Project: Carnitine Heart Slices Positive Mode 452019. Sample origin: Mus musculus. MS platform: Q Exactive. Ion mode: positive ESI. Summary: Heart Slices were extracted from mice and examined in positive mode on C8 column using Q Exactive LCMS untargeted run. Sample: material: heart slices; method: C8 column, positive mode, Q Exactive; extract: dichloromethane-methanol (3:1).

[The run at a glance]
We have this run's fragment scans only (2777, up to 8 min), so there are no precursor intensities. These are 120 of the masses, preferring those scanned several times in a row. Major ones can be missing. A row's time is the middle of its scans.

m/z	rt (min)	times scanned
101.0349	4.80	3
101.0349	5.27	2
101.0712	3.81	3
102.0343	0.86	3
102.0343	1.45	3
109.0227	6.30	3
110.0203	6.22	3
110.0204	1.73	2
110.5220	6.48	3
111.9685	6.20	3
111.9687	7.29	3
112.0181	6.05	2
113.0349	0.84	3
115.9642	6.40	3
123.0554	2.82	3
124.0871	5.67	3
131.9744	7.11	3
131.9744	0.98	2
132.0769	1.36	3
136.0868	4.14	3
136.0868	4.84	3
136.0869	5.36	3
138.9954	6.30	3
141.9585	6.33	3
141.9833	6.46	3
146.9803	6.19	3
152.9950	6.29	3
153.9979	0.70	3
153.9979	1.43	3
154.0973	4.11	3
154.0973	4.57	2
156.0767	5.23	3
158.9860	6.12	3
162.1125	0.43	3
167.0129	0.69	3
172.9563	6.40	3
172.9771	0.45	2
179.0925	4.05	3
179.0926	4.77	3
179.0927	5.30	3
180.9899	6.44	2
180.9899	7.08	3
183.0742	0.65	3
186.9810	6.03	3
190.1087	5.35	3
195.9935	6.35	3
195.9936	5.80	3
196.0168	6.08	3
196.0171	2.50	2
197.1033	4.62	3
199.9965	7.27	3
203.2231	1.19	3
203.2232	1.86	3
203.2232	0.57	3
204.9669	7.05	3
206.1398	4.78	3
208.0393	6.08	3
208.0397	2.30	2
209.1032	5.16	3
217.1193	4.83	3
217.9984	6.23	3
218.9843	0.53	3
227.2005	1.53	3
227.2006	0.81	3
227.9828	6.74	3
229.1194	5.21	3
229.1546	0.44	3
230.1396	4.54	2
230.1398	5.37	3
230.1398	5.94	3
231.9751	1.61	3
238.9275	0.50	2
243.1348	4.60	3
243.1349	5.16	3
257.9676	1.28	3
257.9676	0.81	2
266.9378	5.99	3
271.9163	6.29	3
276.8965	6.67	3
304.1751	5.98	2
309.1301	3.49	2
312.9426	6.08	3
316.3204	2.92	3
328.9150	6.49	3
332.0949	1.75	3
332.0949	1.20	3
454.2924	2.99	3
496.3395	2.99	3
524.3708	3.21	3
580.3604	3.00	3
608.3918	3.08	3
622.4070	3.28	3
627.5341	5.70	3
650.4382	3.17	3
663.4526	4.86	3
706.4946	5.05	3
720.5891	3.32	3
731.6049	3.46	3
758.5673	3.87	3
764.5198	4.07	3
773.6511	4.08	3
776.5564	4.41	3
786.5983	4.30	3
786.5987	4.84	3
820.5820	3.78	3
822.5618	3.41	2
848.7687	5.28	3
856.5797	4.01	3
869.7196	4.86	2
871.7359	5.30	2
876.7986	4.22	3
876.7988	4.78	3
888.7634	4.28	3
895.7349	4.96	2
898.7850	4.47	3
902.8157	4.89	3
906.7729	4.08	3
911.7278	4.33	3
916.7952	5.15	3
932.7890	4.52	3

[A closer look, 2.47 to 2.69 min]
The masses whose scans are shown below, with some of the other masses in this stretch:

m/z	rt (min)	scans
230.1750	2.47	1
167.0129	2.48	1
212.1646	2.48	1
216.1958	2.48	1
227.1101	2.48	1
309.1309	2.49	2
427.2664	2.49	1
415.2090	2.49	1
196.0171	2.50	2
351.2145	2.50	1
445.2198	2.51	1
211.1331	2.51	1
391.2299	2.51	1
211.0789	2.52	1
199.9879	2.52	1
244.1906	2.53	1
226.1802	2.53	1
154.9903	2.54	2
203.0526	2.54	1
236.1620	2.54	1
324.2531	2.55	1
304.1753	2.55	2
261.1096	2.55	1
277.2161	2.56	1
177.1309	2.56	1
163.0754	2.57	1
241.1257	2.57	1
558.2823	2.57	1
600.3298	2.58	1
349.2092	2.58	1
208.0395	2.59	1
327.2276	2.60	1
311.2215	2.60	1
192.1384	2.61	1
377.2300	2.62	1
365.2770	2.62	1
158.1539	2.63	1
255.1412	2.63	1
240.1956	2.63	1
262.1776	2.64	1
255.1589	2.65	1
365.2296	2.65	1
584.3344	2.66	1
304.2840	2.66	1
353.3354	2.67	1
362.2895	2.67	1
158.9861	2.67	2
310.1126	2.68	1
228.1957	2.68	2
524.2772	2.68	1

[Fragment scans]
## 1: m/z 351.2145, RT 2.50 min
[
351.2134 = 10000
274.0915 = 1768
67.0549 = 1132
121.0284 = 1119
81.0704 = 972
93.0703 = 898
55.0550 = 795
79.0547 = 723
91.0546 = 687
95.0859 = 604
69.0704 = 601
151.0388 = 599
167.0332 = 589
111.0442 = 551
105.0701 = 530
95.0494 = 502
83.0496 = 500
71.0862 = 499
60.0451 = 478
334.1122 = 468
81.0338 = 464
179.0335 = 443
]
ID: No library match. Formula: undetermined. Low-mass fragments fit 111.0442 C6H7O2+, 105.0701 C8H9+, 95.0859 C7H11+, 95.0494 C6H7O+, 93.0703 C7H9+, 91.0546 C7H7+, 83.0496 C5H7O+, 81.0704 C6H9+, 81.0338 C5H5O+, 79.0547 C6H7+, 71.0862 C5H11+, 69.0704 C5H9+, 67.0549 C5H7+, 60.0451 C2H6NO+, 55.0550 C4H7+. Commonly read as 91.0546 (benzyl or tropylium), though other structures fit.

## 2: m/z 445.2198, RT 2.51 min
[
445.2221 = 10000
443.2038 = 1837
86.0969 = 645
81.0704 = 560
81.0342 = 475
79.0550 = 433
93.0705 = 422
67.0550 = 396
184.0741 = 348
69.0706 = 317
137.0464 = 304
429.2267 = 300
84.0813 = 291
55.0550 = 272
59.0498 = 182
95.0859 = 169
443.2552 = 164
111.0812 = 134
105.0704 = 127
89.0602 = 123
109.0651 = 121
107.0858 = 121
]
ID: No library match. Tentative formulas, best first: C21H29N6O5+ 0.10. Low-mass fragments fit 137.0464 C5H5N4O+, 111.0812 C7H11O+, 109.0651 C7H9O+, 107.0858 C8H11+, 105.0704 C8H9+, 95.0859 C7H11+, 93.0705 C7H9+, 89.0602 C4H9O2+, 86.0969 C5H12N+, 84.0813 C5H10N+, 81.0704 C6H9+, 81.0342 C5H5O+, 79.0550 C6H7+, 69.0706 C5H9+, 67.0550 C5H7+, 59.0498 C3H7O+, 55.0550 C4H7+. Commonly read as 84.0813 (lysine or pipecolate immonium), though other structures fit.

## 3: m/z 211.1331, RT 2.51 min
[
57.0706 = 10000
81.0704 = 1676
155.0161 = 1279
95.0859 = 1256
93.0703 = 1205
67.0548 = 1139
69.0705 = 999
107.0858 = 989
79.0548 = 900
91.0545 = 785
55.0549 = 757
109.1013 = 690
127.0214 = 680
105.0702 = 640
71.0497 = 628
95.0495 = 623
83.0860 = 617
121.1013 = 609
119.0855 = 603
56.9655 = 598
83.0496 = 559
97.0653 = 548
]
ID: Ion C12H19O3+, likely [M+H]+ of C12H18O3; structure open. A better scan would help confirm this.
Structure candidates for C12H18O3 [M+H]+, most likely first: 0.12 2-furan-octanoic acid, O=C(O)CCCCCCCc1ccco1; 0.88 other
Peak assignments: 121.1013 C9H13+; 119.0855 C9H11+; 109.1013 C8H13+; 107.0858 C8H11+; 105.0702 C8H9+; 97.0653 C6H9O+; 95.0859 C7H11+; 95.0495 C6H7O+; 93.0703 C7H9+; 91.0545 C7H7+; 83.0860 C6H11+; 83.0496 C5H7O+; 81.0704 C6H9+; 79.0548 C6H7+; 71.0497 C4H7O+; 69.0705 C5H9+; 67.0548 C5H7+; 57.0706 C4H9+; 55.0549 C4H7+

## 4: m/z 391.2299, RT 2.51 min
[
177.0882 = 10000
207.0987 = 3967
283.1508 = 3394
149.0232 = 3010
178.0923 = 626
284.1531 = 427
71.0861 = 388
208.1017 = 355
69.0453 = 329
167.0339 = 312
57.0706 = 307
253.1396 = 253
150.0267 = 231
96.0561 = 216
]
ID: [M+H]+ of C15H30N6O6: Hexa(methoxymethyl)melamine, COCN(COC)c1nc(N(COC)COC)nc(N(COC)COC)n1. Likely class: Organonitrogen compounds.
Structure candidates for C15H30N6O6 [M+H]+, most likely first: 0.91 Hexa(methoxymethyl)melamine, COCN(COC)c1nc(N(COC)COC)nc(N(COC)COC)n1; 0.09 other
Peak assignments: 149.0232 C8H5O3+

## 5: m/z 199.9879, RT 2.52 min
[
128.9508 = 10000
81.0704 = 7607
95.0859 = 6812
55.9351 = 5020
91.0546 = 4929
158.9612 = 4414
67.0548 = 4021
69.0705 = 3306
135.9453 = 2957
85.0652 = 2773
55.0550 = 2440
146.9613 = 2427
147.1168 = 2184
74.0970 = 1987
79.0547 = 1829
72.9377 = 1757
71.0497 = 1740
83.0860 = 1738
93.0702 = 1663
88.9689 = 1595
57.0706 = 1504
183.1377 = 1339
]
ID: Reads as iron adduct ion (FeC5H8N2O3+).

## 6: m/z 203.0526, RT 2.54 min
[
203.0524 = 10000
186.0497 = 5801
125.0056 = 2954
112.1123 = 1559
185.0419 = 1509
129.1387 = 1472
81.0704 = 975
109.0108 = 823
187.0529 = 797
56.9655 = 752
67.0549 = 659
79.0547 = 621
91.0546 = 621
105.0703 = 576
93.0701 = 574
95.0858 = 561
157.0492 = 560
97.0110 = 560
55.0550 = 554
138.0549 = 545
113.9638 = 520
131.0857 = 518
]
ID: [M+H]+ of C12H10OS, probably Diphenylsulfoxide, [O-][S+](c1ccccc1)c1ccccc1.
Structure candidates for C12H10OS [M+H]+, most likely first: 0.80 Diphenylsulfoxide, [O-][S+](c1ccccc1)c1ccccc1; 0.20 other
Peak assignments: 203.0524 precursor; 186.0497 C12H10S+•; 185.0419 C12H9S+; 131.0857 C10H11+; 125.0056 C6H5OS+ from *[S+]([O-])c1ccccc1; 109.0108 C6H5S+; 105.0703 C8H9+; 97.0110 C5H5S+; 91.0546 C7H7+; 79.0547 C6H7+ from *c1ccccc1; 67.0549 C5H7+; 55.0550 C4H7+

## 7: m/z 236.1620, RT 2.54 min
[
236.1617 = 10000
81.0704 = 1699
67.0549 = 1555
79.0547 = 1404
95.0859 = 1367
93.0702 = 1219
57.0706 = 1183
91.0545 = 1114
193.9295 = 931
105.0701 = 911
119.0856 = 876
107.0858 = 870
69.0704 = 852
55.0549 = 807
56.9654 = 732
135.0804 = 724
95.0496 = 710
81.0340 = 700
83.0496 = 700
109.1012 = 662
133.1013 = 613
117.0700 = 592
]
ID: The ion is C12H23NNaO2+. This ion alone may not settle the call.
Peak assignments: 236.1617 precursor; 135.0804 C9H11O+; 133.1013 C10H13+; 119.0856 C9H11+; 117.0700 C9H9+; 109.1012 C8H13+; 107.0858 C8H11+; 105.0701 C8H9+; 95.0859 C7H11+; 95.0496 C6H7O+; 93.0702 C7H9+; 91.0545 C7H7+; 83.0496 C5H7O+; 81.0704 C6H9+; 81.0340 C5H5O+; 79.0547 C6H7+; 69.0704 C5H9+; 67.0549 C5H7+; 57.0706 C4H9+; 55.0549 C4H7+

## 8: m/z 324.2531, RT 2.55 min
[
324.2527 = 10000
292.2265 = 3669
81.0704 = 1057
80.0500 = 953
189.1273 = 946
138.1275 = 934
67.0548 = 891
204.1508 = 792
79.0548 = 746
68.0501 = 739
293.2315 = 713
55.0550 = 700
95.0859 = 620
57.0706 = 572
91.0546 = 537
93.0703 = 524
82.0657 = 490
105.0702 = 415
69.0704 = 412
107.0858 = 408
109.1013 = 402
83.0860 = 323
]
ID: The ion is C19H34NO3+.
Peak assignments: 324.2527 precursor; 204.1508 C14H20O+•; 138.1275 C9H16N+; 109.1013 C8H13+; 107.0858 C8H11+; 105.0702 C8H9+; 95.0859 C7H11+; 93.0703 C7H9+; 91.0546 C7H7+; 83.0860 C6H11+; 82.0657 C5H8N+; 81.0704 C6H9+; 80.0500 C5H6N+; 79.0548 C6H7+; 69.0704 C5H9+; 68.0501 C4H6N+; 67.0548 C5H7+; 57.0706 C4H9+; 55.0550 C4H7+

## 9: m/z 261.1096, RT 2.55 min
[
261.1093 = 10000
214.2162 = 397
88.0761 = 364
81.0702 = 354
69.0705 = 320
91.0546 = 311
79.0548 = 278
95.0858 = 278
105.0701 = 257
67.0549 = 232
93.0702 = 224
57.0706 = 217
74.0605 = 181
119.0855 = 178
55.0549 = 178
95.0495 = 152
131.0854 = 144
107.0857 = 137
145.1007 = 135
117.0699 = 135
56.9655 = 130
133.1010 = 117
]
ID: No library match. Formula: undetermined. Low-mass fragments fit 133.1010 C10H13+, 131.0854 C10H11+, 119.0855 C9H11+, 117.0699 C9H9+, 107.0857 C8H11+, 105.0701 C8H9+, 95.0858 C7H11+, 95.0495 C6H7O+, 93.0702 C7H9+, 91.0546 C7H7+, 88.0761 C4H10NO+, 81.0702 C6H9+, 79.0548 C6H7+, 74.0605 C3H8NO+, 69.0705 C5H9+, 67.0549 C5H7+, 57.0706 C4H9+, 55.0549 C4H7+. Commonly read as 91.0546 (benzyl or tropylium), though other structures fit.

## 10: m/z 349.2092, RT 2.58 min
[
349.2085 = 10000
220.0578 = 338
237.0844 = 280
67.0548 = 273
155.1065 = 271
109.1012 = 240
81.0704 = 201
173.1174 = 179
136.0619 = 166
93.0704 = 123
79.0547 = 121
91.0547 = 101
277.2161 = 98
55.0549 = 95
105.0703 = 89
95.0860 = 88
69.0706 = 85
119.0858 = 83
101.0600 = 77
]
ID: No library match. Formula: undetermined. Low-mass fragments fit 119.0858 C9H11+, 109.1012 C8H13+, 105.0703 C8H9+, 101.0600 C5H9O2+, 95.0860 C7H11+, 93.0704 C7H9+, 91.0547 C7H7+, 81.0704 C6H9+, 79.0547 C6H7+, 69.0706 C5H9+, 67.0548 C5H7+, 55.0549 C4H7+. Commonly read as 91.0547 (benzyl or tropylium), though other structures fit.

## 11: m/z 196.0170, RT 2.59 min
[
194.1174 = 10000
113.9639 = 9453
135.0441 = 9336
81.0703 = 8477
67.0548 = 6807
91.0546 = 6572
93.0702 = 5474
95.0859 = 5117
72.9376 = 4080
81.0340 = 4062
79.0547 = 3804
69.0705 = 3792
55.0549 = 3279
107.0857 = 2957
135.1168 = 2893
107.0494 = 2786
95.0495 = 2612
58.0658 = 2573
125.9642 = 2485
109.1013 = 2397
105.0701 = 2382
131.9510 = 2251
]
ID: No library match. Formula: undetermined. Low-mass fragments fit 107.0494 C7H7O+, 95.0495 C6H7O+, 91.0546 C7H7+, 81.0340 C5H5O+, 79.0547 C6H7+. Commonly read as 91.0546 (benzyl or tropylium), though other structures fit.

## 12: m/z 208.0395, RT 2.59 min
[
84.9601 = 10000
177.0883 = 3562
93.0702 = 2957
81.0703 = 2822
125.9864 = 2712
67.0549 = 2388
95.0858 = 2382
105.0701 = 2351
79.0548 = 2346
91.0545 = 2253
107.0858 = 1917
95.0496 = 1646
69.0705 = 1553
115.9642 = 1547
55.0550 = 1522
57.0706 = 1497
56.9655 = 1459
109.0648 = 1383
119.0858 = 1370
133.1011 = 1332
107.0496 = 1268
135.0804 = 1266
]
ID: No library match. Formula: undetermined. Low-mass fragments fit 95.0496 C6H7O+, 69.0705 C5H9+, 67.0549 C5H7+, 57.0706 C4H9+, 55.0550 C4H7+.

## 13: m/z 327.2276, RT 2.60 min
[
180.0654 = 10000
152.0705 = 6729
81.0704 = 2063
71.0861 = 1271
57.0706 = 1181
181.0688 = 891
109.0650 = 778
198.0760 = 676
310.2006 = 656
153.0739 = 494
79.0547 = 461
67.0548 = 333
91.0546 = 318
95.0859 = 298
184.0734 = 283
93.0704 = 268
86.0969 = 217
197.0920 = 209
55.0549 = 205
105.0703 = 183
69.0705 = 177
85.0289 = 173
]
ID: Ion C17H31N2O4+, likely [M+NH4]+ of C17H27NO4; structure open.
Peak assignments: 198.0760 C9H12NO4+; 152.0705 C8H10NO2+; 109.0650 C7H9O+; 81.0704 C6H9+; 79.0547 C6H7+; 71.0861 C5H11+; 57.0706 C4H9+

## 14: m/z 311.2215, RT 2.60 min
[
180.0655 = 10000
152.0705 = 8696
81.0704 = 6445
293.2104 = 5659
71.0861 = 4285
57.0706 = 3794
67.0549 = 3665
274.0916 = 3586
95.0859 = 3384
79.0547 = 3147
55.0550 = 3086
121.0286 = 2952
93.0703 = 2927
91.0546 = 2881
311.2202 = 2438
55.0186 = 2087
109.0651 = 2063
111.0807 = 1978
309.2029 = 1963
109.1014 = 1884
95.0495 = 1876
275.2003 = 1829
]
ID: The ion is C18H31O4+.
Peak assignments: 311.2202 precursor; 275.2003 C18H27O2+; 121.0286 C7H5O2+; 111.0807 C7H11O+; 109.1014 C8H13+; 109.0651 C7H9O+; 95.0859 C7H11+; 95.0495 C6H7O+; 93.0703 C7H9+; 91.0546 C7H7+; 81.0704 C6H9+; 79.0547 C6H7+; 71.0861 C5H11+; 67.0549 C5H7+; 57.0706 C4H9+; 55.0550 C4H7+; 55.0186 C3H3O+

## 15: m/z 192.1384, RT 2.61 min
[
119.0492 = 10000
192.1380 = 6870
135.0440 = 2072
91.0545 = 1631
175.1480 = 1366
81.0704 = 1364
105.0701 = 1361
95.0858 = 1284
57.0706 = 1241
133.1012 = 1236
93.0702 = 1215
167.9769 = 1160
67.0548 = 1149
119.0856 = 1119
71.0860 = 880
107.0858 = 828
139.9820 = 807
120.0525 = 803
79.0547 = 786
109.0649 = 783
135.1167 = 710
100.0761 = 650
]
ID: The ion is C12H18NO+.
Peak assignments: 192.1380 precursor; 135.1167 C10H15+; 133.1012 C10H13+; 119.0856 C9H11+; 119.0492 C8H7O+; 109.0649 C7H9O+; 107.0858 C8H11+; 105.0701 C8H9+; 100.0761 C5H10NO+; 95.0858 C7H11+; 93.0702 C7H9+; 91.0545 C7H7+; 81.0704 C6H9+; 79.0547 C6H7+; 71.0860 C5H11+; 67.0548 C5H7+; 57.0706 C4H9+

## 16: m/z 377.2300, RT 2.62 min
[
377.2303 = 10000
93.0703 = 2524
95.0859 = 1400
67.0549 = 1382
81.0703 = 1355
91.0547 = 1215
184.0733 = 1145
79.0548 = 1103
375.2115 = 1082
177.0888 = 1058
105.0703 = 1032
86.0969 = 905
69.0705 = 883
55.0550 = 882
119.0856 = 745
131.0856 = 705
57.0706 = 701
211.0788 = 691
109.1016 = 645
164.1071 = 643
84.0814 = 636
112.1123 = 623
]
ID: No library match. Formula: undetermined. Low-mass fragments fit 131.0856 C10H11+, 119.0856 C9H11+, 112.1123 C7H14N+, 109.1016 C8H13+, 105.0703 C8H9+, 95.0859 C7H11+, 93.0703 C7H9+, 91.0547 C7H7+, 86.0969 C5H12N+, 84.0814 C5H10N+, 81.0703 C6H9+, 79.0548 C6H7+, 69.0705 C5H9+, 67.0549 C5H7+, 57.0706 C4H9+, 55.0550 C4H7+. Commonly read as 91.0547 (benzyl or tropylium), 84.0814 (lysine or pipecolate immonium), though other structures fit.

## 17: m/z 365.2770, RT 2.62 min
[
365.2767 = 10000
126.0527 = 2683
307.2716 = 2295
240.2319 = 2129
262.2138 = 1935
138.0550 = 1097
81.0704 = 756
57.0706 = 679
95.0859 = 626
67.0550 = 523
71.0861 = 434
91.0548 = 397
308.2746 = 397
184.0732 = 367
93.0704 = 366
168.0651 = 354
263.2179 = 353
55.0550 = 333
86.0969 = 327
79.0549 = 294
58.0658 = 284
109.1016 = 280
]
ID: [M+Na]+ of C19H38N2O3; probably Lauramidopropyl betaine, CCCCCCCCCCCC(=O)NCCC[N+](C)(C)CC(=O)[O-] or a near isomer.
Peak assignments: 365.2767 precursor; 307.2716 C17H36N2NaO+; 262.2138 C15H29NNaO+; 240.2319 C15H30NO+; 138.0550 C7H8NO2+; 126.0527 C4H9NNaO2+; 109.1016 C8H13+; 95.0859 C7H11+; 93.0704 C7H9+; 91.0548 C7H7+; 86.0969 C5H12N+; 81.0704 C6H9+; 79.0549 C6H7+; 71.0861 C5H11+; 67.0550 C5H7+; 58.0658 C3H8N+; 57.0706 C4H9+; 55.0550 C4H7+

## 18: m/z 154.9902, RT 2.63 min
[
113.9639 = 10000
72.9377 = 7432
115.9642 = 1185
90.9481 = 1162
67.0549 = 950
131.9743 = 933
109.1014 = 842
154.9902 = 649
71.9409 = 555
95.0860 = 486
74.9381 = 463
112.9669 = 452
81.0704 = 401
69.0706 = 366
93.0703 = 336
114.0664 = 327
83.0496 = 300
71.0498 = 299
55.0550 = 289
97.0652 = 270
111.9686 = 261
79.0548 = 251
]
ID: Reads as iron adduct ion (FeC4H7N2O+).

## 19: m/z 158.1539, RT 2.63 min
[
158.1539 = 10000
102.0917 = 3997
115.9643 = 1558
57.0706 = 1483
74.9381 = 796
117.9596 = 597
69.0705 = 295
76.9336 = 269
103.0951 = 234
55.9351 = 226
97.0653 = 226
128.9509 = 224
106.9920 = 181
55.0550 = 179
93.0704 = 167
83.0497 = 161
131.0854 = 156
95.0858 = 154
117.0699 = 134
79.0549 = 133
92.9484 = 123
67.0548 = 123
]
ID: Ion C9H20NO+, likely [M+H]+ of C9H19NO; structure open.
Peak assignments: 158.1539 precursor; 102.0917 C5H12NO+; 83.0497 C5H7O+; 69.0705 C5H9+; 57.0706 C4H9+; 55.0550 C4H7+

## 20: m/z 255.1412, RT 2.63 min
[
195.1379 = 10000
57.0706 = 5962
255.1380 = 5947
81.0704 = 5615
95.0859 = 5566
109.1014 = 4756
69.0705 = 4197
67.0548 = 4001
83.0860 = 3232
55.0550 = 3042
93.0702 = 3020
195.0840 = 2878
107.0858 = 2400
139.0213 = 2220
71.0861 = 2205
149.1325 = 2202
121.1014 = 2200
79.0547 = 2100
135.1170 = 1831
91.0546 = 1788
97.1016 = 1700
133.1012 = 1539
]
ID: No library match. Formula: undetermined. Low-mass fragments fit 149.1325 C11H17+, 135.1170 C10H15+, 133.1012 C10H13+, 121.1014 C9H13+, 109.1014 C8H13+, 107.0858 C8H11+, 97.1016 C7H13+, 95.0859 C7H11+, 93.0702 C7H9+, 91.0546 C7H7+, 83.0860 C6H11+, 81.0704 C6H9+, 79.0547 C6H7+, 71.0861 C5H11+, 69.0705 C5H9+, 67.0548 C5H7+, 57.0706 C4H9+, 55.0550 C4H7+. Commonly read as 91.0546 (benzyl or tropylium), though other structures fit.

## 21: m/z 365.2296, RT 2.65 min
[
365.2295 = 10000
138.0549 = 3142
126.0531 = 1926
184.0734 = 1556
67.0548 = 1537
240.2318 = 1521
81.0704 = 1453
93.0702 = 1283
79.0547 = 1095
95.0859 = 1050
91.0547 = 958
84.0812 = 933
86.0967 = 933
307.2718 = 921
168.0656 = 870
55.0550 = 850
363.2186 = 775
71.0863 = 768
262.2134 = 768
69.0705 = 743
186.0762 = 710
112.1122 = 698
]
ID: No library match. Formula: undetermined. Low-mass fragments fit 112.1122 C7H14N+, 95.0859 C7H11+, 93.0702 C7H9+, 91.0547 C7H7+, 86.0967 C5H12N+, 84.0812 C5H10N+, 81.0704 C6H9+, 79.0547 C6H7+, 71.0863 C5H11+, 69.0705 C5H9+, 67.0548 C5H7+, 55.0550 C4H7+. Commonly read as 91.0547 (benzyl or tropylium), 84.0812 (lysine or pipecolate immonium), though other structures fit.

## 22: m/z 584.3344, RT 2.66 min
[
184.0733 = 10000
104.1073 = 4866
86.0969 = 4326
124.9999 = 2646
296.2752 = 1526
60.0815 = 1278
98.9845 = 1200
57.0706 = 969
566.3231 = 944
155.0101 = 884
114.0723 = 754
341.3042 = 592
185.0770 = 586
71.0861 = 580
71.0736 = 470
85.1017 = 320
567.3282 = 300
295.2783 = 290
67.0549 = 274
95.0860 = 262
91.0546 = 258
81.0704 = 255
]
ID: A weak lead: LPC 22:6;O, C30H50NO8P, [M+H]+.
Peak assignments: 566.3231 C30H49NO7P+; 184.0733 C5H15NO4P+; 155.0101 C3H8O5P+; 124.9999 C2H6O4P+; 104.1073 C5H14NO+; 98.9845 H4O4P+; 86.0969 C5H12N+; 71.0861 C5H11+; 60.0815 C3H10N+; 57.0706 C4H9+

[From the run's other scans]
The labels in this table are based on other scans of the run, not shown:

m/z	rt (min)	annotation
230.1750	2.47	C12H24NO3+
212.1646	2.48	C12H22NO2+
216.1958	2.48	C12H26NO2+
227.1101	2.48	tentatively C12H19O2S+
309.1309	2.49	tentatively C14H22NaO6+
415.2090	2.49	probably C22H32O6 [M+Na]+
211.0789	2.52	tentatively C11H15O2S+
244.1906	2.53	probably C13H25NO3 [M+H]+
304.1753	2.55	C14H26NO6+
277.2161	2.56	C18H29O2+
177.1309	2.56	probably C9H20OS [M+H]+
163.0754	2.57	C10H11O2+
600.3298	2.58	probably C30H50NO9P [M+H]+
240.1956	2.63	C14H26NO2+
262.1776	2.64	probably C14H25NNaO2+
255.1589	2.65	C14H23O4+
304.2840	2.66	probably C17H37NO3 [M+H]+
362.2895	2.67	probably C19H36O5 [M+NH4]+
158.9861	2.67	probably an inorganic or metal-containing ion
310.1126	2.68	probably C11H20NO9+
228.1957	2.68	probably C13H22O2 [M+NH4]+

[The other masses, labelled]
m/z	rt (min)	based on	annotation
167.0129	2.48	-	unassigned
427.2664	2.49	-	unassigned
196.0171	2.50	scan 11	unassigned
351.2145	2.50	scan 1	unassigned
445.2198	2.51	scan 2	unassigned
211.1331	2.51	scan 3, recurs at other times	probably C12H18O3 [M+H]+ (perhaps background, or a peak's tail)
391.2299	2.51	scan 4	Hexa(methoxymethyl)melamine, C15H30N6O6 [M+H]+, usually a lab contaminant
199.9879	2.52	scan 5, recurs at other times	probably an iron adduct ion (perhaps background, or a peak's tail)
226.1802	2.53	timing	probably [M+H-H2O]+ of the molecule that gives 244.1906 (C13H25NO3)
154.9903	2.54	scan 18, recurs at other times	probably an iron adduct ion (perhaps background, or a peak's tail)
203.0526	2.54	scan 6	likely Diphenylsulfoxide, C12H10OS [M+H]+, usually a lab contaminant
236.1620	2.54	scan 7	probably C12H23NNaO2+
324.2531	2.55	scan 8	C19H34NO3+
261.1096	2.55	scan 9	unassigned
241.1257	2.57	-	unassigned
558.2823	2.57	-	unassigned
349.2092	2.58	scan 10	unassigned
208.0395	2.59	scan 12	unassigned
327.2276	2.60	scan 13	probably C17H27NO4 [M+NH4]+
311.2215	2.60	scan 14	C18H31O4+
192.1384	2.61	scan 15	C12H18NO+
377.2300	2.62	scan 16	unassigned
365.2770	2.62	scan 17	likely Lauramidopropyl betaine or an isomer, C19H38N2O3 [M+Na]+, usually a lab contaminant
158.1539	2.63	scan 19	probably C9H19NO [M+H]+
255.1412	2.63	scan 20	unassigned
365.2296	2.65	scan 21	unassigned
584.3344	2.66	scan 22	tentatively LPC 22:6;O, C30H50NO8P [M+H]+
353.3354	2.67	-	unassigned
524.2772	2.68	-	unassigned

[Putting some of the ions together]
- At 2.53 min, 2 masses probably come from one molecule, C13H25NO3: 244.1906 [M+H]+ and 226.1802 [M+H-H2O]+.